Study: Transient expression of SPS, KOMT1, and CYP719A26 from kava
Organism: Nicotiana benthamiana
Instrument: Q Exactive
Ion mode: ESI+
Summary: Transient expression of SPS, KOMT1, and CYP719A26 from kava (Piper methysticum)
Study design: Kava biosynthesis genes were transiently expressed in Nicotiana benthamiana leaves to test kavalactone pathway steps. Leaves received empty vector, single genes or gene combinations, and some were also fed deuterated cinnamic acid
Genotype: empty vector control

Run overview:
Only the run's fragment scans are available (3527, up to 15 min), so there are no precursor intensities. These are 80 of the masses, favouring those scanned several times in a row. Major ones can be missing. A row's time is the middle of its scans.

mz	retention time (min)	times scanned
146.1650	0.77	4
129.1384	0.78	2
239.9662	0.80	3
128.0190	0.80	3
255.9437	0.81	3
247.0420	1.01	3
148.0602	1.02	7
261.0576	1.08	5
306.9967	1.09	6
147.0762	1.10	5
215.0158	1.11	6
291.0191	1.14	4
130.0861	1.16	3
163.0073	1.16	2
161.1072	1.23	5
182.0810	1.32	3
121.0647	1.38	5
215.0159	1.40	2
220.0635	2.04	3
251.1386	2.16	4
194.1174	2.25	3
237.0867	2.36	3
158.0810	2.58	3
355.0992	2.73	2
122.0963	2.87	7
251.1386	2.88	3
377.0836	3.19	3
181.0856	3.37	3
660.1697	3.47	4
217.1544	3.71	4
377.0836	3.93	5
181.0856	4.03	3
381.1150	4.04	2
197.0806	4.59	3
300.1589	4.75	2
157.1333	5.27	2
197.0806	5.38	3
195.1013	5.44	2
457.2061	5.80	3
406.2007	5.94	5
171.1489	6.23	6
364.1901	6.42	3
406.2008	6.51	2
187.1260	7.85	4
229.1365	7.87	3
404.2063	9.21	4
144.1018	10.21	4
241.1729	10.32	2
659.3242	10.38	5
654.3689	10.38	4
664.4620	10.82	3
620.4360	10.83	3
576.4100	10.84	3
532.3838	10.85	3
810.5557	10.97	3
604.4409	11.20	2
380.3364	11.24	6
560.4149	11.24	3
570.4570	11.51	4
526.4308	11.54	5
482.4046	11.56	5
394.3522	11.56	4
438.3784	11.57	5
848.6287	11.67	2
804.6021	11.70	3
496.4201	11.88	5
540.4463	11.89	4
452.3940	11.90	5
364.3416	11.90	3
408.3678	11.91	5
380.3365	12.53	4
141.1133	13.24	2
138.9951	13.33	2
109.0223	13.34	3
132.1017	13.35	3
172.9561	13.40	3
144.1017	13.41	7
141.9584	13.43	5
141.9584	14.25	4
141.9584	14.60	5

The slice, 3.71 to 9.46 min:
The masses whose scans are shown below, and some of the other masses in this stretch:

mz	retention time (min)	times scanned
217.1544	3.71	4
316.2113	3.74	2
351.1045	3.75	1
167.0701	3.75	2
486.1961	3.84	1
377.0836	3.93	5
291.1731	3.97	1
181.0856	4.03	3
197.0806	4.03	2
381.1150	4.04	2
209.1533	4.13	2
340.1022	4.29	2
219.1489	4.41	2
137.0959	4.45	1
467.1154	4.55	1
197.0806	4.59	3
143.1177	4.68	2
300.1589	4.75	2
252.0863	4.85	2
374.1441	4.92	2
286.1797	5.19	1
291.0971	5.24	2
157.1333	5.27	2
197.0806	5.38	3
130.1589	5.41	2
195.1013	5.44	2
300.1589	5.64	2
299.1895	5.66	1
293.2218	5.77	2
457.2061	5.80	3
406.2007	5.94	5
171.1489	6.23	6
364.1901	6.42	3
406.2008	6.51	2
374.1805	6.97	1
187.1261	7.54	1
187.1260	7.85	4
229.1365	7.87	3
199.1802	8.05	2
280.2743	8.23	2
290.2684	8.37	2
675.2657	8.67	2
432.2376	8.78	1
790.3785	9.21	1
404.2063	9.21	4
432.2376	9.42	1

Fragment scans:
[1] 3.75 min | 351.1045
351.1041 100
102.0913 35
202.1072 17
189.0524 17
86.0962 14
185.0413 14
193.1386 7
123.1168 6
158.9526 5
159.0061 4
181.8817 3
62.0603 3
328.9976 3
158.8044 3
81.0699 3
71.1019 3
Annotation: Losses from the precursor: C6H10O5 to 189.0524. Fragments with one fitting formula: 123.1168 C9H15+, 102.0913 C5H12NO+, 86.0962 C5H12N+, 81.0699 C6H9+, 62.0603 C2H8NO+.

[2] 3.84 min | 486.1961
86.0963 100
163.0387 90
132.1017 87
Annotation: Best ion formula, uncertain: C22H32NO11+. (p = 0.74).
Peak assignments:
163.0387 C9H7O3+
132.1017 C6H14NO2+
86.0963 C5H12N+

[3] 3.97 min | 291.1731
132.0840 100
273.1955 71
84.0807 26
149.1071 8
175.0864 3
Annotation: Likely formula C13H26N2O3S ([M+H]+, ion C13H27N2O3S+). (p = 0.98).
Peak assignments:
149.1071 C9H13N2+
132.0840 C6H14NS+
84.0807 C5H10N+

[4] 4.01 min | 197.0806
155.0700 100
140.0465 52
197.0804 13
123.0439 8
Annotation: The ion is C10H13O4+. (p = 1.00).
Peak assignments:
197.0804 C10H13O4+ precursor
155.0700 C8H11O3+
140.0465 C7H8O3+•
123.0439 C7H7O2+

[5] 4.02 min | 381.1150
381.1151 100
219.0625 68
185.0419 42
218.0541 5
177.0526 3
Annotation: Likely formula C16H22O9 ([M+Na]+, ion C16H22NaO9+). (p = 0.99).
Peak assignments:
381.1151 C16H22NaO9+ precursor
219.0625 C10H12NaO4+
185.0419 C6H10NaO5+
177.0526 C8H10NaO3+

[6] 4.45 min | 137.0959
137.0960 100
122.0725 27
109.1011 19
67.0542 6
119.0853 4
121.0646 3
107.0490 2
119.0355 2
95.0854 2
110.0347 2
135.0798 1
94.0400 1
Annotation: The ion is C9H13O+. (p = 1.00).
Peak assignments:
137.0960 C9H13O+ precursor
122.0725 C8H10O+•
121.0646 C8H9O+
119.0853 C9H11+
109.1011 C8H13+
107.0490 C7H7O+
95.0854 C7H11+
67.0542 C5H7+

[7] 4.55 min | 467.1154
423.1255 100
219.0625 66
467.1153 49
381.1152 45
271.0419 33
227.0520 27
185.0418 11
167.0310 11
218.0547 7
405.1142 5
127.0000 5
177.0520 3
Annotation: Likely formula C19H24O12 ([M+Na]+, ion C19H24NaO12+). (p = 0.96).
Peak assignments:
467.1153 C19H24NaO12+ precursor
423.1255 C18H24NaO10+
405.1142 C18H22NaO9+
381.1152 C16H22NaO9+
271.0419 C9H12NaO8+
227.0520 C8H12NaO6+
219.0625 C10H12NaO4+
185.0418 C6H10NaO5+
167.0310 C6H8NaO4+
127.0000 C3H4NaO4+

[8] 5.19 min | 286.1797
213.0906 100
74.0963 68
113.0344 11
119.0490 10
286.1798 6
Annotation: Likely formula C18H23NO2 ([M+H]+, ion C18H24NO2+). (p = 0.94).
Peak assignments:
286.1798 C18H24NO2+ precursor
213.0906 C14H13O2+
119.0490 C8H7O+
74.0963 C4H12N+

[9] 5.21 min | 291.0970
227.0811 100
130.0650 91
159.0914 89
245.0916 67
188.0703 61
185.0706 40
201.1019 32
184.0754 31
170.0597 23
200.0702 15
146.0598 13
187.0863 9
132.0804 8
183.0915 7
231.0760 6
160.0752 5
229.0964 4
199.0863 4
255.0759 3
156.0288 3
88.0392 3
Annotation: Level 3: related to the [M+H]+ ion of 3-hydroxypropionyl tryptophan, O=C(CCO)NC(Cc1c[nH]c2ccccc12)C(=O)O, with +O -H2 (+13.9793 Da). That gives C14H14N2O5 ([M+H]+). The scaffold is a hypothesis.
Peak assignments:
255.0759 C14H11N2O3+
245.0916 C13H13N2O3+
227.0811 C13H11N2O2+
188.0703 C11H10NO2+
187.0863 C11H11N2O+
184.0754 C12H10NO+
170.0597 C11H8NO+
160.0752 C10H10NO+
159.0914 C10H11N2+
146.0598 C9H8NO+
132.0804 C9H10N+
130.0650 C9H8N+
88.0392 C3H6NO2+

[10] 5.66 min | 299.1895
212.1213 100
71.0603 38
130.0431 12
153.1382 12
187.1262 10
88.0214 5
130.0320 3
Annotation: Likely formula C14H26N4OS ([M+H]+, ion C14H27N4OS+). (p = 0.87).
Peak assignments:
212.1213 C10H18N3S+
187.1262 C9H19N2S+
153.1382 C9H17N2+
130.0431 C4H8N3S+
88.0214 C3H6NS+
71.0603 C3H7N2+

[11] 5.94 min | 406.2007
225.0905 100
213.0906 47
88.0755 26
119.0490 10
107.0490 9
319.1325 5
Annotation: Likely formula C25H27NO4 ([M+H]+, ion C25H28NO4+). (p = 0.76).
Peak assignments:
319.1325 C21H19O3+
225.0905 C15H13O2+
213.0906 C14H13O2+
119.0490 C8H7O+
107.0490 C7H7O+
88.0755 C4H10NO+
Chance of each structure for C25H27NO4 [M+H]+:
Oc1ccccc1Cc1cccc(Cc2cccc(CN3CCOCC3)c2O)c1O (in silico) (0.15)
other (0.85)

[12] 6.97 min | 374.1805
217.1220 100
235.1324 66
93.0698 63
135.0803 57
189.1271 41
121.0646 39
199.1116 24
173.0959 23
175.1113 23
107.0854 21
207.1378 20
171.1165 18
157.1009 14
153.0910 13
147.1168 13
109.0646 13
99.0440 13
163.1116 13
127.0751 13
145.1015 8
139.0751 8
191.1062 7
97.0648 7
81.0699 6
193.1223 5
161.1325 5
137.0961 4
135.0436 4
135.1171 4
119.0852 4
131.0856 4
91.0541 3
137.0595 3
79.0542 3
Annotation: Likely formula C17H24O8 ([M+NH4]+, ion C17H28NO8+). (p = 0.87).
Peak assignments:
235.1324 C14H19O3+
217.1220 C14H17O2+
207.1378 C13H19O2+
199.1116 C14H15O+
193.1223 C12H17O2+
191.1062 C12H15O2+
189.1271 C13H17O+
175.1113 C12H15O+
173.0959 C12H13O+
171.1165 C13H15+
163.1116 C11H15O+
161.1325 C12H17+
157.1009 C12H13+
153.0910 C9H13O2+
147.1168 C11H15+
145.1015 C11H13+
139.0751 C8H11O2+
137.0961 C9H13O+
135.0803 C9H11O+
135.0436 C8H7O2+
127.0751 C7H11O2+
121.0646 C8H9O+
109.0646 C7H9O+
107.0854 C8H11+
99.0440 C5H7O2+
97.0648 C6H9O+
93.0698 C7H9+
81.0699 C6H9+

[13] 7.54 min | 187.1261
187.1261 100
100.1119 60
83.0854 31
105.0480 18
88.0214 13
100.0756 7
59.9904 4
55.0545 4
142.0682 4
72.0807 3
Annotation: Likely formula C9H18N2S ([M+H]+, ion C9H19N2S+). (p = 0.85).
Peak assignments:
187.1261 C9H19N2S+ precursor
142.0682 C7H12NS+
105.0480 C3H9N2S+
100.1119 C6H14N+
88.0214 C3H6NS+
83.0854 C6H11+
72.0807 C4H10N+
59.9904 CH2NS+
55.0545 C4H7+
Chance of each structure for C9H18N2S [M+H]+:
1-cyclohexyl-3-ethylthiourea, CCNC(=S)NC1CCCCC1 (0.15)
other (0.85)

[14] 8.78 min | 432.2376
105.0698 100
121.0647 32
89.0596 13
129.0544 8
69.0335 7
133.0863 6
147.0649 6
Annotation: Best ion formula, uncertain: C24H34NO6+. (p = 0.79).
Peak assignments:
147.0649 C6H11O4+
129.0544 C6H9O3+
121.0647 C8H9O+
105.0698 C8H9+
69.0335 C4H5O+

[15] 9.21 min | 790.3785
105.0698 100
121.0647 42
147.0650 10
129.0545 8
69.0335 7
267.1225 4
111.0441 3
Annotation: Likely formula C22H26O6 ([2M+NH4]+, ion C44H56NO12+). This ion alone may not settle the call. (p = 0.89).
Peak assignments:
267.1225 C14H19O5+
147.0650 C6H11O4+
129.0545 C6H9O3+
121.0647 C8H9O+
105.0698 C8H9+
69.0335 C4H5O+

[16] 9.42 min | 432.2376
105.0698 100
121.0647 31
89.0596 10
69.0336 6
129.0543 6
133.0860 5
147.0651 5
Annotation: Best ion formula, uncertain: C24H34NO6+. (p = 0.79).
Peak assignments:
147.0651 C6H11O4+
129.0543 C6H9O3+
121.0647 C8H9O+
105.0698 C8H9+
69.0336 C4H5O+

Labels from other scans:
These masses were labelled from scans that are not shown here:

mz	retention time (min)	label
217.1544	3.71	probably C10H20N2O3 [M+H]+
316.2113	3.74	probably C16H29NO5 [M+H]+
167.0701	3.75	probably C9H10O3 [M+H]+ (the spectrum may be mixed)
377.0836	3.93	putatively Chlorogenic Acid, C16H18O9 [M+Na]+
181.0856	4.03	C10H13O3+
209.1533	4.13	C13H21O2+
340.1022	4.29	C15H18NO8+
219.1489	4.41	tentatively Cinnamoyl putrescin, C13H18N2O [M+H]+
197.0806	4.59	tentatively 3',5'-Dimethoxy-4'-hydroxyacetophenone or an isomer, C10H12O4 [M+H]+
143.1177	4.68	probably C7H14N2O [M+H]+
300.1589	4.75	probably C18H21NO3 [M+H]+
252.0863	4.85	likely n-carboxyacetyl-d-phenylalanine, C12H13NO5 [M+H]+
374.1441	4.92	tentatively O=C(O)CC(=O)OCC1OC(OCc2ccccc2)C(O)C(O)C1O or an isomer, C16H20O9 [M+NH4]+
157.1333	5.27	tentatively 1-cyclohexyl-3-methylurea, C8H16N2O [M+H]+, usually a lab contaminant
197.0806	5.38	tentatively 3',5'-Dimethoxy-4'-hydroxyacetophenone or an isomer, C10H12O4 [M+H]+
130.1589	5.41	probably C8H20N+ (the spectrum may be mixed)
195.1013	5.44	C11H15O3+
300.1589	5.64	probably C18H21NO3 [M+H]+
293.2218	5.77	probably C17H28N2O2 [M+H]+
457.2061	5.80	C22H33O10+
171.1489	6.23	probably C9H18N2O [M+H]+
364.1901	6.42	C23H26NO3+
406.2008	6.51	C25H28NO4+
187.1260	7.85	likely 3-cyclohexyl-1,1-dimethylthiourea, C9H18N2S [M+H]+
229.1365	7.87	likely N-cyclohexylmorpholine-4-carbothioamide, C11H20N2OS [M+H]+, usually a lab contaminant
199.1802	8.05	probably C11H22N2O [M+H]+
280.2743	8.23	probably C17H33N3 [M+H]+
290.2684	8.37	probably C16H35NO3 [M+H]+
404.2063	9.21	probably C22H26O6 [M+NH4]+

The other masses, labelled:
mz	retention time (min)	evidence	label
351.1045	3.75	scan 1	unlabelled
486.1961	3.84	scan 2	tentatively C22H32NO11+
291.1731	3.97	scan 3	probably C13H26N2O3S [M+H]+
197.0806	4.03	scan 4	C10H13O4+
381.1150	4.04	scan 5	probably C16H22O9 [M+Na]+
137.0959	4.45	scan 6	C9H13O+
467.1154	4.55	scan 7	probably C19H24O12 [M+Na]+
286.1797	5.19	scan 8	probably C18H23NO2 [M+H]+
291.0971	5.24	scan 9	probably C14H14N2O5 [M+H]+
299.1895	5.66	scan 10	probably C14H26N4OS [M+H]+
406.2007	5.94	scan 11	probably C25H27NO4 [M+H]+
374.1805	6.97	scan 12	probably C17H24O8 [M+NH4]+
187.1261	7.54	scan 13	probably C9H18N2S [M+H]+
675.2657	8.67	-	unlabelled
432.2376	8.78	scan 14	tentatively C24H34NO6+
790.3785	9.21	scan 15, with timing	probably [2M+NH4]+ of the molecule that gives 404.2063 (C22H26O6)
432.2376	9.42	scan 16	tentatively C24H34NO6+

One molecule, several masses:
- At 9.21 min, 2 masses probably come from one molecule, C22H26O6: 404.2063 [M+NH4]+ and 790.3785 [2M+NH4]+.